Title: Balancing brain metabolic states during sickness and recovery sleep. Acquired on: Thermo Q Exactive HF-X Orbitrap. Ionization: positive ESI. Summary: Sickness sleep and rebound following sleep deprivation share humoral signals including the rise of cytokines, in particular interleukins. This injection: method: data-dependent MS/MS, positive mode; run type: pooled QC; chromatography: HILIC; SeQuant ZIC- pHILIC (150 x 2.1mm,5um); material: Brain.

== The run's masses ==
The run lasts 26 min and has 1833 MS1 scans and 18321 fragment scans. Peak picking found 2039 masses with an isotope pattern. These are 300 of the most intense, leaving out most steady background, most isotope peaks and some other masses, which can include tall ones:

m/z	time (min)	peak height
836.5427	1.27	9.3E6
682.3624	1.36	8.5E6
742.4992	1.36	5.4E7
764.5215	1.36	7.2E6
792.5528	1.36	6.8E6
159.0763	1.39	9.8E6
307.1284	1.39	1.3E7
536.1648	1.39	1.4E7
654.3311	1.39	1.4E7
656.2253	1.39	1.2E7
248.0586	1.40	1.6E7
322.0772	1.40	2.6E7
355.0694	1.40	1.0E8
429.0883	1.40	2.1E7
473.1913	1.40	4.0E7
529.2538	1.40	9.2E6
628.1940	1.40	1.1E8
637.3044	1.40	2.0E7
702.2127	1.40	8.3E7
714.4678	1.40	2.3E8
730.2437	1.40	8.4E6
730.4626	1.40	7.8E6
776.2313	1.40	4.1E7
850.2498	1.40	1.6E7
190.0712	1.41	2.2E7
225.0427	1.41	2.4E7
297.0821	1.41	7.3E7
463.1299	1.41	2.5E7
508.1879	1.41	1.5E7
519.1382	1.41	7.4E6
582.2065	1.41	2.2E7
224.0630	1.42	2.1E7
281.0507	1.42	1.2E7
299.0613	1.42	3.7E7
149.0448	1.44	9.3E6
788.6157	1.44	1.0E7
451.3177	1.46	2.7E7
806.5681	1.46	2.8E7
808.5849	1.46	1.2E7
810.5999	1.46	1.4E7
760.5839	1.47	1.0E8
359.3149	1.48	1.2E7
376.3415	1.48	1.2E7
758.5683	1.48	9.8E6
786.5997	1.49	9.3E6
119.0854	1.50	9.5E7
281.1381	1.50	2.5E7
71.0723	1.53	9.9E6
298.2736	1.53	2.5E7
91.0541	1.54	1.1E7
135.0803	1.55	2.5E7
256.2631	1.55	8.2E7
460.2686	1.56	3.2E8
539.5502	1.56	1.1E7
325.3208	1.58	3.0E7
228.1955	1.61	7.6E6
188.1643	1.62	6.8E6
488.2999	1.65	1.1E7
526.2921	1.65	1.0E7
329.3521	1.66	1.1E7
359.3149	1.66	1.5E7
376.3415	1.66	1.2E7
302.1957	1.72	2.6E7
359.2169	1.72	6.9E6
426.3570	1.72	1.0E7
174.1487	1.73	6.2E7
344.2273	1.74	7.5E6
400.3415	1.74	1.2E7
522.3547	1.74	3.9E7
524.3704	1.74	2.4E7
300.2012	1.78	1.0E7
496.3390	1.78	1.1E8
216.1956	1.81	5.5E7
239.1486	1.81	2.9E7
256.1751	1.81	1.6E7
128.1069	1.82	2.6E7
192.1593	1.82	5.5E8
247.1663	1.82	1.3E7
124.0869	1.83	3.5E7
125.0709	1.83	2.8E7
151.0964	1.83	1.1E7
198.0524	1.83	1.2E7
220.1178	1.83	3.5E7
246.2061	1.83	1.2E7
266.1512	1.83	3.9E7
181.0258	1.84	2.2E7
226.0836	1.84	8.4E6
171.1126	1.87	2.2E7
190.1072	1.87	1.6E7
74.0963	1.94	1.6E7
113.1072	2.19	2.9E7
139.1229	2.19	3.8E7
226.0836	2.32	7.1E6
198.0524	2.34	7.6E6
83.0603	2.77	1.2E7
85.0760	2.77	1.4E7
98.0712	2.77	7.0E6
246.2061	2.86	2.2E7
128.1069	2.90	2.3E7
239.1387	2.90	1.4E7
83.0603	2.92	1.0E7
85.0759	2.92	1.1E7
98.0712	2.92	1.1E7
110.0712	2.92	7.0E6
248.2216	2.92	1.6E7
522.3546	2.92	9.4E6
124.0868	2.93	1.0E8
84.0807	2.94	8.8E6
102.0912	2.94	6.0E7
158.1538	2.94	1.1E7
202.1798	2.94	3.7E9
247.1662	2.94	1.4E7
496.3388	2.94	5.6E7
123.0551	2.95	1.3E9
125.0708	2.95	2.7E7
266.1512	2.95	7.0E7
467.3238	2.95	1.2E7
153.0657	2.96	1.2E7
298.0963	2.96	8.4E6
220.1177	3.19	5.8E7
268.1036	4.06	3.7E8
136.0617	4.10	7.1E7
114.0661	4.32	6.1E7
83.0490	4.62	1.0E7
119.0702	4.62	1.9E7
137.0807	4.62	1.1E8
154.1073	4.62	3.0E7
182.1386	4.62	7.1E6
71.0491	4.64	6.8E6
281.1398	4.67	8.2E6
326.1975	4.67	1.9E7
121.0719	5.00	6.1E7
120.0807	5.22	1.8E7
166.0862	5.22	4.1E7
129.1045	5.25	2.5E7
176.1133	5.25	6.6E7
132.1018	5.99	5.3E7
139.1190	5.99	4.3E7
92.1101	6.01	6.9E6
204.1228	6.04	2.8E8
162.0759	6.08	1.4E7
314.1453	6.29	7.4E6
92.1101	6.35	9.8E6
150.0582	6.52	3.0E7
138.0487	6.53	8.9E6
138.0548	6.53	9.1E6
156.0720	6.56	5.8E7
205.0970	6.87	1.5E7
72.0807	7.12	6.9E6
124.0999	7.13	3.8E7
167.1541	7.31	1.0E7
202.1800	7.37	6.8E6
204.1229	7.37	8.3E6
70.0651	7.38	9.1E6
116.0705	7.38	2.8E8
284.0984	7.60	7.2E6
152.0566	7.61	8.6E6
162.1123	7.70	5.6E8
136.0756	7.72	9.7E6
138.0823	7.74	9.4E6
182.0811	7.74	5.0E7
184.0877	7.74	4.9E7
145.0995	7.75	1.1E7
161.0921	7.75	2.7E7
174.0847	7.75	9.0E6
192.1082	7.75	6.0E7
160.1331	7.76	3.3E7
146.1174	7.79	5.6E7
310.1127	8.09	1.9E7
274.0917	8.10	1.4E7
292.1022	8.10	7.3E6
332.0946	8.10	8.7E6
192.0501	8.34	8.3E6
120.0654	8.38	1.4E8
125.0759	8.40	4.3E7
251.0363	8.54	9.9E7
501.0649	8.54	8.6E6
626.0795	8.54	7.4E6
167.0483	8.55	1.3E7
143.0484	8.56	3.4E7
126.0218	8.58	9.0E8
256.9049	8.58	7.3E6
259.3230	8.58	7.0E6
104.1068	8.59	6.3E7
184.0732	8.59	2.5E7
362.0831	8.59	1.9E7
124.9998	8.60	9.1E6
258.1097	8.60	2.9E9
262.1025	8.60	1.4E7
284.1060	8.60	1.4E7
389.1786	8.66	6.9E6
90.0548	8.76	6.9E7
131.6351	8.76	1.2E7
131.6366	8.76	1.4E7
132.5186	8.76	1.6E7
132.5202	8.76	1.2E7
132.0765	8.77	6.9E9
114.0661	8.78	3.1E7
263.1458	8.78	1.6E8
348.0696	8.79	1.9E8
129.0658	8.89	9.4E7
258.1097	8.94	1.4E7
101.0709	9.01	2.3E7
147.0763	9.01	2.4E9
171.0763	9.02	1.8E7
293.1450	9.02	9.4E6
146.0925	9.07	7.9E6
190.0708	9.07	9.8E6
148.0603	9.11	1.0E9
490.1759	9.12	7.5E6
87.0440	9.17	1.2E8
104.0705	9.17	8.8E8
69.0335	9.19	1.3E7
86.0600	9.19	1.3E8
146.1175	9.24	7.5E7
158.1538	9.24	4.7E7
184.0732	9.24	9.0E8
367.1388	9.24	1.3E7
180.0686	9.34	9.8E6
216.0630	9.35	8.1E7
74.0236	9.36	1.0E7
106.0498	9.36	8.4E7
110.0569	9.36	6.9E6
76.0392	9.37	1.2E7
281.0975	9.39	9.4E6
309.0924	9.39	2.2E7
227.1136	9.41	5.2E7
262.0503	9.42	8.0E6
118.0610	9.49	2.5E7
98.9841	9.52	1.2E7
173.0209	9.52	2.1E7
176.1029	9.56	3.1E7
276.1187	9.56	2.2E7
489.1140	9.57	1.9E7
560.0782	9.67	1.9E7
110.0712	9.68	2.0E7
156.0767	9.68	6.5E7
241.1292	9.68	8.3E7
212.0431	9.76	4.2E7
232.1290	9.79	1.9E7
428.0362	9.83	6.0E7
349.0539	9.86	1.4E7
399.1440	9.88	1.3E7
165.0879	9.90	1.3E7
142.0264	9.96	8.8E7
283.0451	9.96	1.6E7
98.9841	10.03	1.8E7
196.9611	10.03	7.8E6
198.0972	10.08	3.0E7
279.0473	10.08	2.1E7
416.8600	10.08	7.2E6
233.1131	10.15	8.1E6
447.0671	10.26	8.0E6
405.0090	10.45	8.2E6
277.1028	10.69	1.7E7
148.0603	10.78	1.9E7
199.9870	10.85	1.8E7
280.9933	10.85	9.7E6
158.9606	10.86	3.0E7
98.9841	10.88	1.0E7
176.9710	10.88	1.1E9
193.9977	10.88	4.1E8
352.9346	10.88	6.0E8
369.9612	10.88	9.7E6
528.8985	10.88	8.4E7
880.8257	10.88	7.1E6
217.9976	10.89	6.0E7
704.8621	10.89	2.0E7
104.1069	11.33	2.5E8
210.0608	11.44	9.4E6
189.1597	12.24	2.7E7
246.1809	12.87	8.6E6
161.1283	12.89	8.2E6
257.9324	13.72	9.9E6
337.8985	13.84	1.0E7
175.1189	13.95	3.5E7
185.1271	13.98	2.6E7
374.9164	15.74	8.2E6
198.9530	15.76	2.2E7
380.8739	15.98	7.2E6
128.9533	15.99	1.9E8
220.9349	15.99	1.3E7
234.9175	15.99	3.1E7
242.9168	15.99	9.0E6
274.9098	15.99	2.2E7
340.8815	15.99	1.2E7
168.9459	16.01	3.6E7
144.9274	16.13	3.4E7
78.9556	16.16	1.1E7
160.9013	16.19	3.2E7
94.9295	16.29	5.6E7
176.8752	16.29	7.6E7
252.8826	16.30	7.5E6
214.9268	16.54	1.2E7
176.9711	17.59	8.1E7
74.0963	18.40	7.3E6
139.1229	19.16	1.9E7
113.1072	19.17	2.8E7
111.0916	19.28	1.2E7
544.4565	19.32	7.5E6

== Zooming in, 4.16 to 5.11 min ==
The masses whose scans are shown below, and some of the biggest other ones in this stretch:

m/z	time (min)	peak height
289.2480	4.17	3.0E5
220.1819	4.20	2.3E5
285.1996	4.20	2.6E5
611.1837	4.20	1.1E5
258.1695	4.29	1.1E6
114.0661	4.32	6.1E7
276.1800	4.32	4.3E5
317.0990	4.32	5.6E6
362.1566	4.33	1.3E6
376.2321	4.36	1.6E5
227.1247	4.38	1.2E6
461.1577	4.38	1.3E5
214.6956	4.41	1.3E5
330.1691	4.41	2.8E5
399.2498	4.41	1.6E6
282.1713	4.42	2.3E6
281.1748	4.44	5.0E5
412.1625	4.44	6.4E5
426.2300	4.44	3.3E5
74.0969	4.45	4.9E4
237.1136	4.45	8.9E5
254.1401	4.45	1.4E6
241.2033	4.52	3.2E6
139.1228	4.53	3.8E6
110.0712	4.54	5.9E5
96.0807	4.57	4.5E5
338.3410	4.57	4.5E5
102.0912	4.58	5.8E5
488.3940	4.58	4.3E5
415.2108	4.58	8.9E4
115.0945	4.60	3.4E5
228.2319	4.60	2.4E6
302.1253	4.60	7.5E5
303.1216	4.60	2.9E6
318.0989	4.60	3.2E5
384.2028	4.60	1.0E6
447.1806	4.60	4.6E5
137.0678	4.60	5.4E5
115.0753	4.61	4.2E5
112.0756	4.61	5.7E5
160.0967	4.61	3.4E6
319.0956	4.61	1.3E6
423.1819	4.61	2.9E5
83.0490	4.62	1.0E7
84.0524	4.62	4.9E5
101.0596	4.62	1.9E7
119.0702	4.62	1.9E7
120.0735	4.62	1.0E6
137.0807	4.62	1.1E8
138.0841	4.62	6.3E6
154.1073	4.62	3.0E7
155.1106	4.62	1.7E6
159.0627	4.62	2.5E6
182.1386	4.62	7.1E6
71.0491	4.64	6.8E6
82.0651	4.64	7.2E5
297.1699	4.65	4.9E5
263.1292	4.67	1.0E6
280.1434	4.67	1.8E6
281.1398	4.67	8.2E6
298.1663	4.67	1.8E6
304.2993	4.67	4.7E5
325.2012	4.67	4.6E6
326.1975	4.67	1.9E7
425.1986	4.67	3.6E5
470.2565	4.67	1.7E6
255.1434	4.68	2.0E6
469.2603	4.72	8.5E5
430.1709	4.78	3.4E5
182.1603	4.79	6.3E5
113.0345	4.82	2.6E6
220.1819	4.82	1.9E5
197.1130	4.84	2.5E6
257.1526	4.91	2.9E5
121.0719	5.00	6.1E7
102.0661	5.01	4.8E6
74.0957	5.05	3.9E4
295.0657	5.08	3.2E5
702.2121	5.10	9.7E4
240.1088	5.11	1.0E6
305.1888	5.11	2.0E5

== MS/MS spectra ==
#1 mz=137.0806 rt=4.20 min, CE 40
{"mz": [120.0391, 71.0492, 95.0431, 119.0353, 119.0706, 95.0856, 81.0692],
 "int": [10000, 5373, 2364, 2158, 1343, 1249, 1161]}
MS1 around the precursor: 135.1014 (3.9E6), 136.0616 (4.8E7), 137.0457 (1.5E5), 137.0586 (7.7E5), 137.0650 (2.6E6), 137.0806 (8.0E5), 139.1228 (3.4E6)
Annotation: The ion is C5H13O4+. This scan alone may not settle the call. The spectrum may be mixed.

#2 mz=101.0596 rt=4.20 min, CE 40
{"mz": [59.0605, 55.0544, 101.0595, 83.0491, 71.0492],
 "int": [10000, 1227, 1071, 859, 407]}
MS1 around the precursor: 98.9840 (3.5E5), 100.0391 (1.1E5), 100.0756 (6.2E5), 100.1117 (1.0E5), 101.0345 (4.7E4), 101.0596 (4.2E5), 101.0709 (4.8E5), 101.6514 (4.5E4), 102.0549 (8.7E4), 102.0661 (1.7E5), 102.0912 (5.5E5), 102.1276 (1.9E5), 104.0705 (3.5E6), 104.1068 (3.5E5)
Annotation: The ion is C5H9O2+. May be an in-source fragment. Some main peaks are unassigned, so the spectrum may be mixed. The spectrum may be mixed.

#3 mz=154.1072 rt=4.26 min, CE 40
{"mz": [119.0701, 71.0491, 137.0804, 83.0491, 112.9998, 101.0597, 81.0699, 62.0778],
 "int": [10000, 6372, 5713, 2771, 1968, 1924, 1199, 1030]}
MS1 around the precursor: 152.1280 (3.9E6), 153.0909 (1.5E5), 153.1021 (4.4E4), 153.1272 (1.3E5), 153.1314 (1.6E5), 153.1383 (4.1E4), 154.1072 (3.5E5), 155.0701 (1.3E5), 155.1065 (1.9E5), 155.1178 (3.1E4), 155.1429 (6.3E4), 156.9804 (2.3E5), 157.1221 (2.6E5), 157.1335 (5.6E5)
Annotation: Elutes with scan 1, and together they fit one molecule, C5H12O4, as [M+H]+ there and [M+NH4]+ here. [M+NH4]+ of C5H12O4, probably Pentaerythritol, OCC(CO)(CO)CO. Estimated probability 0.73.
Annotated peaks: m/z 71.0491 C4H7O+; m/z 83.0491 C5H7O+; m/z 101.0597 C5H9O2+ (loss of 2 H2O + NH3); m/z 119.0701 C5H11O3+ (loss of H2O + NH3); m/z 137.0804 C5H13O4+ (loss of NH3)
Candidates for C5H12O4 [M+NH4]+, with the chance of each: Pentaerythritol, OCC(CO)(CO)CO (73%); 2-Methylerythritol, CC(O)(CO)C(O)CO (3%); something else (24%)

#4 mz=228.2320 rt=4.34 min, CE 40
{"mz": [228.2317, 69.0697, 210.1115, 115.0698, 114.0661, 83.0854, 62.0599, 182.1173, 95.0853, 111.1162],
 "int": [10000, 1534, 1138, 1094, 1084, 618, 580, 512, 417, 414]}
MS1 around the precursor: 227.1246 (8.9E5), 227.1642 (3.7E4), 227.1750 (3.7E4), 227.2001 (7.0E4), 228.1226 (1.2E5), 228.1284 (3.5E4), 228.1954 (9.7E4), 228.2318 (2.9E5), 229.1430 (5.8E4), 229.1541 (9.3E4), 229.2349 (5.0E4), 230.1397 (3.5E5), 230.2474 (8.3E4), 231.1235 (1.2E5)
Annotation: Ion C14H30NO+, likely [M+H]+ of C14H29NO; structure open. This scan alone may not settle the call. Estimated probability 0.76.
Annotated peaks: m/z 62.0599 C2H8NO+; m/z 69.0697 C5H9+; m/z 83.0854 C6H11+; m/z 95.0853 C7H11+; m/z 111.1162 C8H15+; m/z 228.2317 precursor

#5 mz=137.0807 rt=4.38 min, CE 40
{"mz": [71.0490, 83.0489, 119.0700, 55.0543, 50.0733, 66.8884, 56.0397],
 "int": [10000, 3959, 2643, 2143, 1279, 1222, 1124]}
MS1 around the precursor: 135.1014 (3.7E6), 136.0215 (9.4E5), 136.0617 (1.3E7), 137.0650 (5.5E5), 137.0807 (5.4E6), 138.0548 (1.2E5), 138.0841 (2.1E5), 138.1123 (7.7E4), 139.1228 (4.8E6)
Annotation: Elutes with scan 3, and together they fit one molecule, C5H12O4, as [M+NH4]+ there and [M+H]+ here. So this ion is probably C5H13O4+.
Annotated peaks: m/z 55.0543 C4H7+; m/z 71.0490 C4H7O+; m/z 83.0489 C5H7O+ (loss of 3 H2O); m/z 119.0700 C5H11O3+ (loss of H2O)

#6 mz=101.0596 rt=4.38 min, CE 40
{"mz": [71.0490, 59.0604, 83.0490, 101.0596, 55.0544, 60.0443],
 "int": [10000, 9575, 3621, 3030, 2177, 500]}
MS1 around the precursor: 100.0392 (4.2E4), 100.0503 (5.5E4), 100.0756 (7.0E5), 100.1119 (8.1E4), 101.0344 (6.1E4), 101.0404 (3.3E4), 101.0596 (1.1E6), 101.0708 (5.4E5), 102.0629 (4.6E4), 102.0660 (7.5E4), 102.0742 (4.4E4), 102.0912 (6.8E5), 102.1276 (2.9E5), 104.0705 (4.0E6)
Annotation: Appears at about the same time as scan 3, and together they fit one molecule, C5H12O4, as [M+NH4]+ there and [M+H-2H2O]+ here. The ion is then C5H9O2+.
Annotated peaks: m/z 55.0544 C4H7+ (loss of CH2O2); m/z 71.0490 C4H7O+ (loss of CH2O); m/z 83.0490 C5H7O+ (loss of H2O); m/z 101.0596 precursor

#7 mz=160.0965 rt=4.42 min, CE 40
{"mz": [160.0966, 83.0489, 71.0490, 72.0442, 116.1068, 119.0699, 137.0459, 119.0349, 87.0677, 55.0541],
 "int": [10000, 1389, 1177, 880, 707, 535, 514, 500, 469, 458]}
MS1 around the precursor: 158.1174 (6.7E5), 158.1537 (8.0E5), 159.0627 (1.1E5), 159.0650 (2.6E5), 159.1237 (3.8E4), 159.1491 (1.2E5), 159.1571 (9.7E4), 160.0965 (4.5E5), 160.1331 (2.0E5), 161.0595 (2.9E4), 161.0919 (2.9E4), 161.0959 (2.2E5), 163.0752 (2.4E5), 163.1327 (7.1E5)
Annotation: The ion is C7H14NO3+. Estimated probability 1.00.
Annotated peaks: m/z 55.0541 C4H7+; m/z 71.0490 C4H7O+ (loss of C3H7NO2); m/z 72.0442 C3H6NO+ (loss of C4H8O2); m/z 83.0489 C5H7O+ (loss of C2H7NO2); m/z 116.1068 C6H14NO+ (loss of CO2); m/z 119.0699 C5H11O3+ (loss of C2H3N); m/z 160.0966 precursor

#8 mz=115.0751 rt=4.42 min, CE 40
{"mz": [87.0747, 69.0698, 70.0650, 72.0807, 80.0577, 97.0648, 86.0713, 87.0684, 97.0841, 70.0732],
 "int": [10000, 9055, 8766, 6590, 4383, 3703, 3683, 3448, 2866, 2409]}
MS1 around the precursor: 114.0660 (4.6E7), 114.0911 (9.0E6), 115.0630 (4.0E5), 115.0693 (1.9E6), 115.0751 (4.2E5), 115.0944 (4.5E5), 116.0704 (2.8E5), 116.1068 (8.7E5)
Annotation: Neutral losses: H2O to 97.0648, CH2O2 to 69.0698. By mass alone: 97.0648 C6H9O+, 86.0713 C3H8N3+, 70.0650 C4H8N+, 69.0698 C5H9+. The spectrum may be mixed.

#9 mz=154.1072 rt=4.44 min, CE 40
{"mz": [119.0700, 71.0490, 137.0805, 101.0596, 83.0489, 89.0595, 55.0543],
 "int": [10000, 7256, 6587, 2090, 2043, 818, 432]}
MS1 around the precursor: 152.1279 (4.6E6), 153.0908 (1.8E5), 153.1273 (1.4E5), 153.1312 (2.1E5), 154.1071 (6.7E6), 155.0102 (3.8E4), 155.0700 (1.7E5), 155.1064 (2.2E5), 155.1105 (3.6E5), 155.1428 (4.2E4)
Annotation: This mass peaks at the same time as that of scan 1, and the two masses fit one molecule, C5H12O4, as [M+H]+ there and [M+NH4]+ here. [M+NH4]+ of C5H12O4, probably Pentaerythritol, OCC(CO)(CO)CO. Estimated probability 0.74.
Annotated peaks: m/z 55.0543 C4H7+; m/z 71.0490 C4H7O+; m/z 83.0489 C5H7O+; m/z 89.0595 C4H9O2+; m/z 101.0596 C5H9O2+ (loss of 2 H2O + NH3); m/z 119.0700 C5H11O3+ (loss of H2O + NH3); m/z 137.0805 C5H13O4+ (loss of NH3)
Candidates for C5H12O4 [M+NH4]+, with the chance of each: Pentaerythritol, OCC(CO)(CO)CO (74%); 2-Methylerythritol, CC(O)(CO)C(O)CO (3%); something else (23%)

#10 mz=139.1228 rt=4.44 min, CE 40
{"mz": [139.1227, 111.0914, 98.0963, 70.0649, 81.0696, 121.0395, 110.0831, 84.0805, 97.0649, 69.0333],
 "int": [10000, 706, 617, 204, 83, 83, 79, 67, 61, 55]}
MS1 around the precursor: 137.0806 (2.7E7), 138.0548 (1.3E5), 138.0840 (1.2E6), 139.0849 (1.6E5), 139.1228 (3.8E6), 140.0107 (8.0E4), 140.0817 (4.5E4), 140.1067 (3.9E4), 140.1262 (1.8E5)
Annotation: The ion is C8H15N2+. Estimated probability 1.00.
Annotated peaks: m/z 70.0649 C4H8N+ (loss of C4H7N); m/z 81.0696 C6H9+ (loss of C2H6N2); m/z 84.0805 C5H10N+ (loss of C3H5N); m/z 98.0963 C6H12N+ (loss of C2H3N); m/z 111.0914 C6H11N2+ (loss of C2H4); m/z 139.1227 precursor

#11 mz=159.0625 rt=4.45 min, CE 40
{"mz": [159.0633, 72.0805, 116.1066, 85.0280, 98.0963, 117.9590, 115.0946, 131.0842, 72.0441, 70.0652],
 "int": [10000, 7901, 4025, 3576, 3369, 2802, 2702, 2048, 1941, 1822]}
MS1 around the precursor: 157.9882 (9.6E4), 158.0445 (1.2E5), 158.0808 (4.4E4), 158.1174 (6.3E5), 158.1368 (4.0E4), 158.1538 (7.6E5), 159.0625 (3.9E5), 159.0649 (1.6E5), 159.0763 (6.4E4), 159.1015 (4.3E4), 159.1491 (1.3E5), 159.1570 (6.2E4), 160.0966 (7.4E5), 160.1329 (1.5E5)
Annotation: Comes out with scan 3, and together they fit one molecule, C5H12O4, as [M+NH4]+ there and [M+Na]+ here. From this scan alone: By mass alone: 85.0280 C4H5O2+. The spectrum may be mixed.

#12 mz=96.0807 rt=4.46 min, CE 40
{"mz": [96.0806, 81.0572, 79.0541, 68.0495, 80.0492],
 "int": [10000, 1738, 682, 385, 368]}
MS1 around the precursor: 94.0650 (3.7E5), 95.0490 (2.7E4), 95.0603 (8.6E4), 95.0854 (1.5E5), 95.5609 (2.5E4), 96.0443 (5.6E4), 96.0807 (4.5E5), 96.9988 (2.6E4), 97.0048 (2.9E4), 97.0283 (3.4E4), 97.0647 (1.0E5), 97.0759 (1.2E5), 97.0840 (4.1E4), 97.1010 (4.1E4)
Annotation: Ion C6H10N+, likely [M+H]+ of C6H9N; structure open. Estimated probability 0.94.
Annotated peaks: m/z 68.0495 C4H6N+ (loss of C2H4); m/z 79.0541 C6H7+ (loss of NH3); m/z 80.0492 C5H6N+ (loss of CH4); m/z 96.0806 precursor
Candidates for C6H9N [M+H]+, with the chance of each: 2,5-Dimethyl-1H-pyrrole, Cc1ccc(C)[nH]1 (29%); 2,4-dimethyl-1H-pyrrole, Cc1c[nH]c(C)c1 (6%); 2,3-dimethyl-1H-pyrrole, Cc1cc[nH]c1C (5%); 3,4-dimethyl-1H-pyrrole, Cc1c[nH]cc1C (3%); something else (57%)

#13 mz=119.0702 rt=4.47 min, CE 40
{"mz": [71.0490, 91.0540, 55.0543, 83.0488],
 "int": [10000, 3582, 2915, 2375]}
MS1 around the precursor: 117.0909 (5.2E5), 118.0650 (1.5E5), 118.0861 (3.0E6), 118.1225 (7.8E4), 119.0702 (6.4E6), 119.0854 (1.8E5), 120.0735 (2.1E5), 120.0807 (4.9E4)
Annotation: This mass peaks at the same time as that of scan 3, and the two masses fit one molecule, C5H12O4, as [M+NH4]+ there and [M+H-H2O]+ here. So this ion is probably C5H11O3+.
Annotated peaks: m/z 55.0543 C4H7+ (loss of CH2O2 + H2O); m/z 71.0490 C4H7O+ (loss of CH4O2); m/z 83.0488 C5H7O+ (loss of 2 H2O)

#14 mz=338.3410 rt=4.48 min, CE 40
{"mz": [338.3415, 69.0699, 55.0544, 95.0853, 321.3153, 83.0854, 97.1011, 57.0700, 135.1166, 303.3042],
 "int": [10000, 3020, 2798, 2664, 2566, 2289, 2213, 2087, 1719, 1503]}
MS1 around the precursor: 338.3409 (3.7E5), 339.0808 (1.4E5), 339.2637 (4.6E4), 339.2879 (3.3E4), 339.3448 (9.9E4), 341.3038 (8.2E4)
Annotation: The ion is C22H44NO+. Estimated probability 1.00.
Annotated peaks: m/z 55.0544 C4H7+; m/z 57.0700 C4H9+; m/z 69.0699 C5H9+; m/z 83.0854 C6H11+; m/z 95.0853 C7H11+; m/z 97.1011 C7H13+; m/z 135.1166 C10H15+; m/z 303.3042 C22H39+ (loss of H2O + NH3); m/z 321.3153 C22H41O+ (loss of NH3); m/z 338.3415 precursor

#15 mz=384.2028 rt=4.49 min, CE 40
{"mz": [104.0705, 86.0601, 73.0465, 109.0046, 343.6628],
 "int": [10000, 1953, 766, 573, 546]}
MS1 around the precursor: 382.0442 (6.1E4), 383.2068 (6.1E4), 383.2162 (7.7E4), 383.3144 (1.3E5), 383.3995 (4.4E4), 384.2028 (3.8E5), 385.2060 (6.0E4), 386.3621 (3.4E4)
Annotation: By mass alone: 104.0705 C4H10NO2+, 86.0601 C4H8NO+.

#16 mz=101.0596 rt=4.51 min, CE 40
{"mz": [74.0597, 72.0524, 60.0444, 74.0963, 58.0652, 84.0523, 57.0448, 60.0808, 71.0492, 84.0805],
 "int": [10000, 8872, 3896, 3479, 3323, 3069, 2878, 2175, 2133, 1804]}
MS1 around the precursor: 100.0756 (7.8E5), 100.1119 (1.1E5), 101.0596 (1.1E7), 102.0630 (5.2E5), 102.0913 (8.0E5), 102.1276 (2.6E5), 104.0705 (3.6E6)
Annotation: This mass peaks at the same time as that of scan 3, and together they fit one molecule, C5H12O4, as [M+NH4]+ there and [M+H-2H2O]+ here. Without that clue: Neutral losses: CH2O to 71.0492. By mass alone: 71.0492 C4H7O+, 60.0444 C2H6NO+, 57.0448 C2H5N2+.

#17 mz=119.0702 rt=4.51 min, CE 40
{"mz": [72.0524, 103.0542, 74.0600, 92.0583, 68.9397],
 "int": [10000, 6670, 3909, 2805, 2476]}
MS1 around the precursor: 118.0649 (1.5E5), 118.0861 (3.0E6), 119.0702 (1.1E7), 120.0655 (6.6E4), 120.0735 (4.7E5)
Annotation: This mass peaks at the same time as that of scan 3, and the two masses fit one molecule, C5H12O4, as [M+NH4]+ there and [M+H-H2O]+ here. That would make the ion C5H11O3+.

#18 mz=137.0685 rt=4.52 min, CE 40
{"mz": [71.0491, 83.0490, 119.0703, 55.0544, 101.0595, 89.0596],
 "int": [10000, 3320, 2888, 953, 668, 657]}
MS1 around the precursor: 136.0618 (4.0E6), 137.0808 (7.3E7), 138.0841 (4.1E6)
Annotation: By mass alone: 89.0596 C4H9O2+, 83.0490 C5H7O+, 71.0491 C4H7O+, 55.0544 C4H7+. The spectrum may be mixed.

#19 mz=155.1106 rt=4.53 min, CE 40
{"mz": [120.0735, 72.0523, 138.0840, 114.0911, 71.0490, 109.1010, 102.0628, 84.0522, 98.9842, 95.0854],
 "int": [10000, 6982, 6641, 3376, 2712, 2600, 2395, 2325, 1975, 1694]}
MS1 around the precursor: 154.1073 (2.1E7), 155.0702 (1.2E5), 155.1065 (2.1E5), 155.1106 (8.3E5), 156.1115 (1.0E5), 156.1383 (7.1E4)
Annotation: The ion is C5H16NO4+. The selected precursor is its M+1 isotope peak.

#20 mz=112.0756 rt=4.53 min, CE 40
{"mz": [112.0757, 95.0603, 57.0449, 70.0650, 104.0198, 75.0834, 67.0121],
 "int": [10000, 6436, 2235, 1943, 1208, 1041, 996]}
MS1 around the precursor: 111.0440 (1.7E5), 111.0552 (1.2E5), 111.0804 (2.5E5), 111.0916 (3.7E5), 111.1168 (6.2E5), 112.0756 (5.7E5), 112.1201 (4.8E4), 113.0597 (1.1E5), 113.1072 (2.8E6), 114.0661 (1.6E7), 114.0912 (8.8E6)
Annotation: Ion formula probably C6H10NO+.

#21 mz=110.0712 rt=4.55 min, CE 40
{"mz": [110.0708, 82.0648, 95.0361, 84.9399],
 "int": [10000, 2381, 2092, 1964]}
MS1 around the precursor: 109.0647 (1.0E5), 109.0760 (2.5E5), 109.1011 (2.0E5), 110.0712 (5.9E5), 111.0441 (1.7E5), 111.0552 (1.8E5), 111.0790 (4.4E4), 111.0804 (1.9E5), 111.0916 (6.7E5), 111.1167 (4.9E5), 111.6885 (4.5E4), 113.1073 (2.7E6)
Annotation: Ion C5H8N3+, likely [M+H]+ of C5H7N3; structure open.

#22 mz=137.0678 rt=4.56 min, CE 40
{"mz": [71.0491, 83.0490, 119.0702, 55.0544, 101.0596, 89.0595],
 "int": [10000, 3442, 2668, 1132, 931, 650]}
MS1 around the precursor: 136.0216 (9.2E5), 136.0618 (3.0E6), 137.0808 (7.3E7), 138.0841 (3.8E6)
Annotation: By mass alone: 89.0595 C4H9O2+, 83.0490 C5H7O+, 71.0491 C4H7O+, 55.0544 C4H7+. The spectrum may be mixed.

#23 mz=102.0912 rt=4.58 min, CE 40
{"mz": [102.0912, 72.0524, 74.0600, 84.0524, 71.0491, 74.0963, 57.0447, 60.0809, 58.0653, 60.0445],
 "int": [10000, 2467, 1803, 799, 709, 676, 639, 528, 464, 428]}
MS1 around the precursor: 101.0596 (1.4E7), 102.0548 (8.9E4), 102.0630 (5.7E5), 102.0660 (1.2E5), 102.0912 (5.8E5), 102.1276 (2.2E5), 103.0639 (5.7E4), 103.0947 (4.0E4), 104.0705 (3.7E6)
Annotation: The ion is C5H12NO+. Estimated probability 1.00. The spectrum may be mixed.
Annotated peaks: m/z 58.0653 C3H8N+ (loss of C2H4O); m/z 60.0445 C2H6NO+ (loss of C3H6); m/z 60.0809 C3H10N+ (loss of C2H2O); m/z 71.0491 C4H7O+ (loss of CH5N); m/z 74.0600 C3H8NO+ (loss of C2H4); m/z 74.0963 C4H12N+ (loss of CO); m/z 102.0912 precursor

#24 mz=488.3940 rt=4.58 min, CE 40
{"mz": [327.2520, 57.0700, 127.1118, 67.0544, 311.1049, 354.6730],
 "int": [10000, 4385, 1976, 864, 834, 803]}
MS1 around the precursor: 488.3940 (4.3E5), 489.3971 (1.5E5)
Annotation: The ion is C27H54NO6+. Estimated probability 1.00.
Annotated peaks: m/z 57.0700 C4H9+; m/z 67.0544 C5H7+; m/z 127.1118 C8H15O+; m/z 327.2520 C19H35O4+

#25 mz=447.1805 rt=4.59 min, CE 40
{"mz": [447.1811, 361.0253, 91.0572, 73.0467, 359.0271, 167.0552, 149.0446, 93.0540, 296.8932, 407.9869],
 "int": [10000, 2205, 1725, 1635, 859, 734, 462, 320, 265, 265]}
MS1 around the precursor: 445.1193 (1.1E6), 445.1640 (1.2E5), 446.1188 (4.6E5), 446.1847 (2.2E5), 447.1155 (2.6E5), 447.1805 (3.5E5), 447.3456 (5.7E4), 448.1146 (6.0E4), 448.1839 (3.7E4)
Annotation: Likely siloxane background ion. Estimated probability 0.95.

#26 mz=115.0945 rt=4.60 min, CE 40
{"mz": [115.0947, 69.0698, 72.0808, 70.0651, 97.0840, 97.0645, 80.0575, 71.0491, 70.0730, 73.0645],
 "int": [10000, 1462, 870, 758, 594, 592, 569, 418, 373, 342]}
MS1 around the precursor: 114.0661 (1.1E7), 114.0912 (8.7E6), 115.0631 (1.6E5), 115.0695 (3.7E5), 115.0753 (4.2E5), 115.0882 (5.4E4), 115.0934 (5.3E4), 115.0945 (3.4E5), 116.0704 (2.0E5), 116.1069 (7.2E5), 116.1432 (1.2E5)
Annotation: Ion C6H12NO+, likely [M+H]+ of C6H11NO; structure open. The selected precursor is its M+1 isotope peak. Estimated probability 0.80. The spectrum may be mixed.

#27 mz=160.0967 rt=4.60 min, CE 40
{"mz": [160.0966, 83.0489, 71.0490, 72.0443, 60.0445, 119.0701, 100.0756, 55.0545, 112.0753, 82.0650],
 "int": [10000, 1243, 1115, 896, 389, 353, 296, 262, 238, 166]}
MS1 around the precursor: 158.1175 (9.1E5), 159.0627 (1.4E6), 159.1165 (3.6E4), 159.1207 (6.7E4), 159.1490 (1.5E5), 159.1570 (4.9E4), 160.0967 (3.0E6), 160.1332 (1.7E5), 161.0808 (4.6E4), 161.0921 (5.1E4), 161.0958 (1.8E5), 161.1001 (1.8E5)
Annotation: The ion is C7H14NO3+. Estimated probability 1.00.
Annotated peaks: m/z 55.0545 C4H7+; m/z 60.0445 C2H6NO+; m/z 71.0490 C4H7O+ (loss of C3H7NO2); m/z 72.0443 C3H6NO+ (loss of C4H8O2); m/z 82.0650 C5H8N+ (loss of C2H6O3); m/z 83.0489 C5H7O+ (loss of C2H7NO2); m/z 100.0756 C5H10NO+ (loss of C2H4O2); m/z 112.0753 C6H10NO+ (loss of CH4O2); m/z 119.0701 C5H11O3+ (loss of C2H3N); m/z 160.0966 precursor

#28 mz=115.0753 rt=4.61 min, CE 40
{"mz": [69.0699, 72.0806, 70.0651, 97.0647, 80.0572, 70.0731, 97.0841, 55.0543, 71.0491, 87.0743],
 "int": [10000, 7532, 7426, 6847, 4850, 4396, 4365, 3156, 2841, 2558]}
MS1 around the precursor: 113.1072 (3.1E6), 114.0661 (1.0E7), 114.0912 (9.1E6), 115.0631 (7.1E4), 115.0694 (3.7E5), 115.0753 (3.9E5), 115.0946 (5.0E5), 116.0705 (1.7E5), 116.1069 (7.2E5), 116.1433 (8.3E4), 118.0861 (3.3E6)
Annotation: Neutral losses: H2O to 97.0647, CH2O2 to 69.0699, C2H4O2 to 55.0543. By mass alone: 97.0647 C6H9O+, 71.0491 C4H7O+, 70.0651 C4H8N+, 69.0699 C5H9+, 55.0543 C4H7+. The spectrum may be mixed.

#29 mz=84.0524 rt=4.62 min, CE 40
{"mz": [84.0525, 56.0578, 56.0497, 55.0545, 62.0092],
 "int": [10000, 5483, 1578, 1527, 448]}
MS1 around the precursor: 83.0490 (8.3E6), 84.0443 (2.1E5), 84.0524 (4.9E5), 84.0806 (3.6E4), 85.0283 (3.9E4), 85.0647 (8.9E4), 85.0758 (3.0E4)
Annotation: The ion is C5H7O+. The selected precursor is its M+1 isotope peak.

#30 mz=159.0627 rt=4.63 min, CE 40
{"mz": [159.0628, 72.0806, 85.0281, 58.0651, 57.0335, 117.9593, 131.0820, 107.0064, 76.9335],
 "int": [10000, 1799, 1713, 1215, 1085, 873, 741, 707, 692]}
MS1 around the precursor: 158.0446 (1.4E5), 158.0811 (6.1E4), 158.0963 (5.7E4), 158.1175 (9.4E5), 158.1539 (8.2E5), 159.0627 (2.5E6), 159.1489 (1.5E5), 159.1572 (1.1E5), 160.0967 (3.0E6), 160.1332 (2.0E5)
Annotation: This mass peaks at the same time as that of scan 3, and the two masses fit one molecule, C5H12O4, as [M+NH4]+ there and [M+Na]+ here. The ion is then C5H12NaO4+.

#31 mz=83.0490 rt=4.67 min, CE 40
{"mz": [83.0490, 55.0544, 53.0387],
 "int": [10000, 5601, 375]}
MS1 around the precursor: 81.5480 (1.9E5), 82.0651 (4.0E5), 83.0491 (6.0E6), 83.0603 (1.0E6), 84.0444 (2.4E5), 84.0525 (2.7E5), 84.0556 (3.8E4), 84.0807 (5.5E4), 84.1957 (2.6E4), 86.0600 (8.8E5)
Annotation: This mass peaks at the same time as that of scan 3, which has this ion among its fragments, so it may be a piece broken off in the ion source. Going by this scan only: The ion is C5H7O+. Estimated probability 1.00.
Annotated peaks: m/z 53.0387 C4H5+ (loss of CH2O); m/z 55.0544 C4H7+ (loss of CO); m/z 83.0490 precursor

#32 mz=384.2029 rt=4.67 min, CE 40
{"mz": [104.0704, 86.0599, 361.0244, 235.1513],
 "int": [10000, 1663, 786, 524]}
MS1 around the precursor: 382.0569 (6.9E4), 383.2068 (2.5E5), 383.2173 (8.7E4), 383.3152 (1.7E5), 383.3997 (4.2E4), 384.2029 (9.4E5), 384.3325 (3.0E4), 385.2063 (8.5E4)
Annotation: By mass alone: 104.0704 C4H10NO2+, 86.0599 C4H8NO+.

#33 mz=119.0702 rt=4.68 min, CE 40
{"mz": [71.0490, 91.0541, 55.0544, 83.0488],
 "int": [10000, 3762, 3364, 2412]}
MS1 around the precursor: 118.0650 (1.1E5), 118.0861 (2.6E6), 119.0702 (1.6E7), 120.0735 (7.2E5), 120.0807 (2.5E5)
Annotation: This mass peaks at the same time as that of scan 3, and the two masses fit one molecule, C5H12O4, as [M+NH4]+ there and [M+H-H2O]+ here. So this ion is probably C5H11O3+.
Annotated peaks: m/z 55.0544 C4H7+ (loss of CH2O2 + H2O); m/z 71.0490 C4H7O+ (loss of CH4O2); m/z 83.0488 C5H7O+ (loss of 2 H2O)

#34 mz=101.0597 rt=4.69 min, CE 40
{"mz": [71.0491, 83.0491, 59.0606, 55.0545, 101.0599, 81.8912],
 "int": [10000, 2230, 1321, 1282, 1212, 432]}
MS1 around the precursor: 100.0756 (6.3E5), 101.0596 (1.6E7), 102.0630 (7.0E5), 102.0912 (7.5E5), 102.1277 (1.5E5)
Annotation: This mass peaks at the same time as that of scan 3, and together they fit one molecule, C5H12O4, as [M+NH4]+ there and [M+H-2H2O]+ here. The ion is then C5H9O2+.
Annotated peaks: m/z 55.0545 C4H7+ (loss of CH2O2); m/z 71.0491 C4H7O+ (loss of CH2O); m/z 83.0491 C5H7O+ (loss of H2O); m/z 101.0599 precursor

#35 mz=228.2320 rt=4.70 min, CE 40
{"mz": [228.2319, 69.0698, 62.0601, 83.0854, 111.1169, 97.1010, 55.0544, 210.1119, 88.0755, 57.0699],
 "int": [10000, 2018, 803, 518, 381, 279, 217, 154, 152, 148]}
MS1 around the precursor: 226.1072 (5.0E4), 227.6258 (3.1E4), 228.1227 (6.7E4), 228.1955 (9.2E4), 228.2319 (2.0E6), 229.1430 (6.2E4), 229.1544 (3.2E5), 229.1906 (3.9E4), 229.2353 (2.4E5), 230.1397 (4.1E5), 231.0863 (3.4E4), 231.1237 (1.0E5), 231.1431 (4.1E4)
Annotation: Ion C14H30NO+, likely [M+H]+ of C14H29NO; structure open. Estimated probability 0.96.
Annotated peaks: m/z 55.0544 C4H7+; m/z 57.0699 C4H9+; m/z 62.0601 C2H8NO+; m/z 69.0698 C5H9+; m/z 83.0854 C6H11+; m/z 88.0755 C4H10NO+; m/z 97.1010 C7H13+; m/z 111.1169 C8H15+; m/z 228.2319 precursor

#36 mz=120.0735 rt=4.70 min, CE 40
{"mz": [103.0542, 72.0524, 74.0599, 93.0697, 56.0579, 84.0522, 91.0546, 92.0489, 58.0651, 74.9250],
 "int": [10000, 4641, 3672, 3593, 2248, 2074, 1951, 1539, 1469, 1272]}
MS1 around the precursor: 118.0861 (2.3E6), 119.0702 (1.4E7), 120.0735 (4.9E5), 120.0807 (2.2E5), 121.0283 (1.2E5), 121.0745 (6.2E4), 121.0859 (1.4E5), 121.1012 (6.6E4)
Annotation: The ion is C5H11O3+. The selected precursor is its M+1 isotope peak.

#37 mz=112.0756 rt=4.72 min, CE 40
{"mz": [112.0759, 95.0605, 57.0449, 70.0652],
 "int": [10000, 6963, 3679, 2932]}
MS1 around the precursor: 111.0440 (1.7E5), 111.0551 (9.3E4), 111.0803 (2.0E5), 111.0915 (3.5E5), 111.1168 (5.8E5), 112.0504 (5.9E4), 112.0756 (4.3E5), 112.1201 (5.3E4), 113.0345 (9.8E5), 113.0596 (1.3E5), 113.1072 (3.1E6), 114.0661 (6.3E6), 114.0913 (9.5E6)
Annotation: Ion C6H10NO+, likely [M+H]+ of C6H9NO; structure open.

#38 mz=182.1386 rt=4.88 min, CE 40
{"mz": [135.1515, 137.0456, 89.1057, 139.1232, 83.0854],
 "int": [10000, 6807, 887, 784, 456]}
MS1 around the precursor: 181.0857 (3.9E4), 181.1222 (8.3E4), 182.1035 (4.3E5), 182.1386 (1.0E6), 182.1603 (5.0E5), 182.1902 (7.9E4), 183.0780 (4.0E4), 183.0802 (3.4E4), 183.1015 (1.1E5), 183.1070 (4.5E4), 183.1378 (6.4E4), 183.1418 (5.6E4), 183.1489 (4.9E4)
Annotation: By mass alone: 139.1232 C8H15N2+. The spectrum may be mixed.

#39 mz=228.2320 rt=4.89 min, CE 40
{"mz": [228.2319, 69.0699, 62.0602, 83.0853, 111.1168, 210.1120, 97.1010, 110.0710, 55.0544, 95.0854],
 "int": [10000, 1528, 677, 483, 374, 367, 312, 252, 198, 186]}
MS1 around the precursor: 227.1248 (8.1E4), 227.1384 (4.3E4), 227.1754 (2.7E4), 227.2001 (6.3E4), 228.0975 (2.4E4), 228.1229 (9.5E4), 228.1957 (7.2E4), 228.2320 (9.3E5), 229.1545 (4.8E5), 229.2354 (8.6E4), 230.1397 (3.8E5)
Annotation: Ion C14H30NO+, likely [M+H]+ of C14H29NO; structure open. Estimated probability 0.94.
Annotated peaks: m/z 55.0544 C4H7+; m/z 62.0602 C2H8NO+; m/z 69.0699 C5H9+; m/z 83.0853 C6H11+; m/z 95.0854 C7H11+; m/z 97.1010 C7H13+; m/z 111.1168 C8H15+; m/z 228.2319 precursor

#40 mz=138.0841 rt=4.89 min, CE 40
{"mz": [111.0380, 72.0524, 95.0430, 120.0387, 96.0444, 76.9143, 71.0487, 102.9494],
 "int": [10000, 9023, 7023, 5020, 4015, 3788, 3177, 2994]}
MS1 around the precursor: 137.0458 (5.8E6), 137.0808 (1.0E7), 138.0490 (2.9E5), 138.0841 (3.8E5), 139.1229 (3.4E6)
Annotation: The ion is C5H13O4+. The selected precursor is its M+1 isotope peak. The spectrum may be mixed.

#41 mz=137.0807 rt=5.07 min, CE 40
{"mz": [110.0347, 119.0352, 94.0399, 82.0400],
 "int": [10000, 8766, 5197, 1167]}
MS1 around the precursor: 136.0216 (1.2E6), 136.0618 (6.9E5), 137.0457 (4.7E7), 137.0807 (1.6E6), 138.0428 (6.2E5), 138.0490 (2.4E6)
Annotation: This mass peaks at the same time as that of scan 3, and the two masses fit one molecule, C5H12O4, as [M+NH4]+ there and [M+H]+ here. The ion is then C5H13O4+.

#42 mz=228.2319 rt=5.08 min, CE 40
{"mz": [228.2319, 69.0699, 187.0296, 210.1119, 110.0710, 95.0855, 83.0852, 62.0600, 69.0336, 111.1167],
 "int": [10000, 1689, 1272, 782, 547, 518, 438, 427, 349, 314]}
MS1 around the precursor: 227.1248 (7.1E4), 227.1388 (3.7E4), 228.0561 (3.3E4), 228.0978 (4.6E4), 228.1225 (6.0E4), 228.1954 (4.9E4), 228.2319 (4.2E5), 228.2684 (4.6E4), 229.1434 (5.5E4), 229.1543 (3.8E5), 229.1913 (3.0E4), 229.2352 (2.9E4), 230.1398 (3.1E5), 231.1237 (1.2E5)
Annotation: The ion is C14H30NO+. Estimated probability 0.93.
Annotated peaks: m/z 62.0600 C2H8NO+; m/z 69.0336 C4H5O+; m/z 69.0699 C5H9+; m/z 83.0852 C6H11+; m/z 95.0855 C7H11+; m/z 111.1167 C8H15+; m/z 228.2319 precursor
Candidates for C14H29NO [M+H]+, with the chance of each: 2-(cyclododecylamino)ethanol, OCCNC1CCCCCCCCCCC1 (7%); 2-(dodec-1-enylamino)ethanol, CCCCCCCCCCC=CNCCO (6%); something else (87%)

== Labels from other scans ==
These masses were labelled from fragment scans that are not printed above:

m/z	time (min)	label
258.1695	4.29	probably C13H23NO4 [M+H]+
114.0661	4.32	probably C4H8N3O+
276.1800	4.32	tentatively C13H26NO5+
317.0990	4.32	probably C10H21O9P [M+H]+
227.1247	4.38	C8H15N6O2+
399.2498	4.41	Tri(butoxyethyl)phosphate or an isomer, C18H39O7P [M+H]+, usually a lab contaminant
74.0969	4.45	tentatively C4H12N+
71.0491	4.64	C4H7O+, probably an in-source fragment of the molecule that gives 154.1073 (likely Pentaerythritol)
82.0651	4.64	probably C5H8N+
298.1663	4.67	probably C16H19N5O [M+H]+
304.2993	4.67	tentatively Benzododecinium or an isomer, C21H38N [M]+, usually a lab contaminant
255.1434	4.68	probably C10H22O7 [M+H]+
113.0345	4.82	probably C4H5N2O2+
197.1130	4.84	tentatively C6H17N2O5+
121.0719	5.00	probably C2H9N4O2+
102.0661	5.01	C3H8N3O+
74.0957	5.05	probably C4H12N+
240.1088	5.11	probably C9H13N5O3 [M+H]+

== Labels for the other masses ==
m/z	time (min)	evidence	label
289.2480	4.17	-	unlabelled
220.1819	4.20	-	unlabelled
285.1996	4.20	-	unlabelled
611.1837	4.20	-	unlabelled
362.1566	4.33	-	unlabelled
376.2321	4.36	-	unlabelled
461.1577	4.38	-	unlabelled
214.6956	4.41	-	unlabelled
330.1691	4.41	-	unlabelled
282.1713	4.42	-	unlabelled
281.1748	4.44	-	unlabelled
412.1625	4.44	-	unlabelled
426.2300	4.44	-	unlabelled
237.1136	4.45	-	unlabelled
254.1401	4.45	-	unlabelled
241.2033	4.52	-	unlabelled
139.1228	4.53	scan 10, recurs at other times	C8H15N2+ (perhaps background, or a peak's tail)
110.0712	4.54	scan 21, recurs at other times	probably C5H7N3 [M+H]+ (perhaps background, or a peak's tail)
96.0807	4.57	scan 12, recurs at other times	probably C6H9N [M+H]+ (perhaps background, or a peak's tail)
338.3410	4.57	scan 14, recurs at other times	C22H44NO+ (perhaps background, or a peak's tail)
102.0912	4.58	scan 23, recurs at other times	C5H12NO+ (the spectrum may be mixed) (perhaps background, or a peak's tail)
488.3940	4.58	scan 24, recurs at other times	C27H54NO6+ (perhaps background, or a peak's tail)
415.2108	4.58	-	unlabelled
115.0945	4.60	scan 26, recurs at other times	perhaps an isotope peak of C6H12NO+ (perhaps background, or a peak's tail)
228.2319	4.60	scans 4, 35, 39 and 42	probably C14H29NO [M+H]+
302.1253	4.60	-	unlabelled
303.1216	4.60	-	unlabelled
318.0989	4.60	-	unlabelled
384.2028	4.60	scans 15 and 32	unlabelled
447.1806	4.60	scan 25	probably a siloxane background ion
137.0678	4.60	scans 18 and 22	unlabelled
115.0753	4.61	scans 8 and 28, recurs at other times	unlabelled (perhaps background, or a peak's tail)
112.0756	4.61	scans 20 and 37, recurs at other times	probably C6H9NO [M+H]+ (perhaps background, or a peak's tail)
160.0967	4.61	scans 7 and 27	C7H14NO3+
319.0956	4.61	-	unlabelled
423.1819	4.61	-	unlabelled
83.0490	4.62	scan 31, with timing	C5H7O+, probably an in-source fragment of the molecule that gives 154.1073 (likely Pentaerythritol)
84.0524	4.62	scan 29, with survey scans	probably an isotope peak of 83.0490
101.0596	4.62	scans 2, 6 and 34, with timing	probably [M+H-2H2O]+ of the molecule that gives 154.1073 (likely Pentaerythritol)
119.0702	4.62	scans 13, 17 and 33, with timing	probably [M+H-H2O]+ of the molecule that gives 154.1073 (likely Pentaerythritol)
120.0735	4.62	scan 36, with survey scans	probably an isotope peak of 119.0702
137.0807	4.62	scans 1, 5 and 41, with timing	probably [M+H]+ of the molecule that gives 154.1073 (likely Pentaerythritol)
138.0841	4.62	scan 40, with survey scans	probably an isotope peak of 137.0807
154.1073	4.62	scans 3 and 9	likely Pentaerythritol, C5H12O4 [M+NH4]+
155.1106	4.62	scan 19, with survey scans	probably an isotope peak of 154.1073
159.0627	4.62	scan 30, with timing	probably [M+Na]+ of the molecule that gives 154.1073 (likely Pentaerythritol)
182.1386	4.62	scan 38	unlabelled
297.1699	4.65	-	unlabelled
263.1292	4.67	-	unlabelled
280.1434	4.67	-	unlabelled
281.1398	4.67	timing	probably [M+H-NH3]+ of the molecule that gives 298.1663 (C16H19N5O)
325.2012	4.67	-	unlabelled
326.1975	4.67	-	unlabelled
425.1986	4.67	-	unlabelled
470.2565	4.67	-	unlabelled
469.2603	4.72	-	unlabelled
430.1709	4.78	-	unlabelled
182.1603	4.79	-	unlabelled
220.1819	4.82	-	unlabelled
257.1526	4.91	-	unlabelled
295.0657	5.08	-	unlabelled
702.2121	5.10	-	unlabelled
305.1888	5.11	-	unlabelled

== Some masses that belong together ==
- At 4.62 min, 7 masses probably come from one molecule, likely Pentaerythritol (C5H12O4): 154.1073 [M+NH4]+, 137.0807 [M+H]+, 159.0627 [M+Na]+, 119.0702 [M+H-H2O]+, 101.0596 [M+H-2H2O]+, 71.0491 fragment and 83.0490 fragment.
- At 4.67 min, 2 masses probably come from one molecule, C16H19N5O: 298.1663 [M+H]+ and 281.1398 [M+H-NH3]+.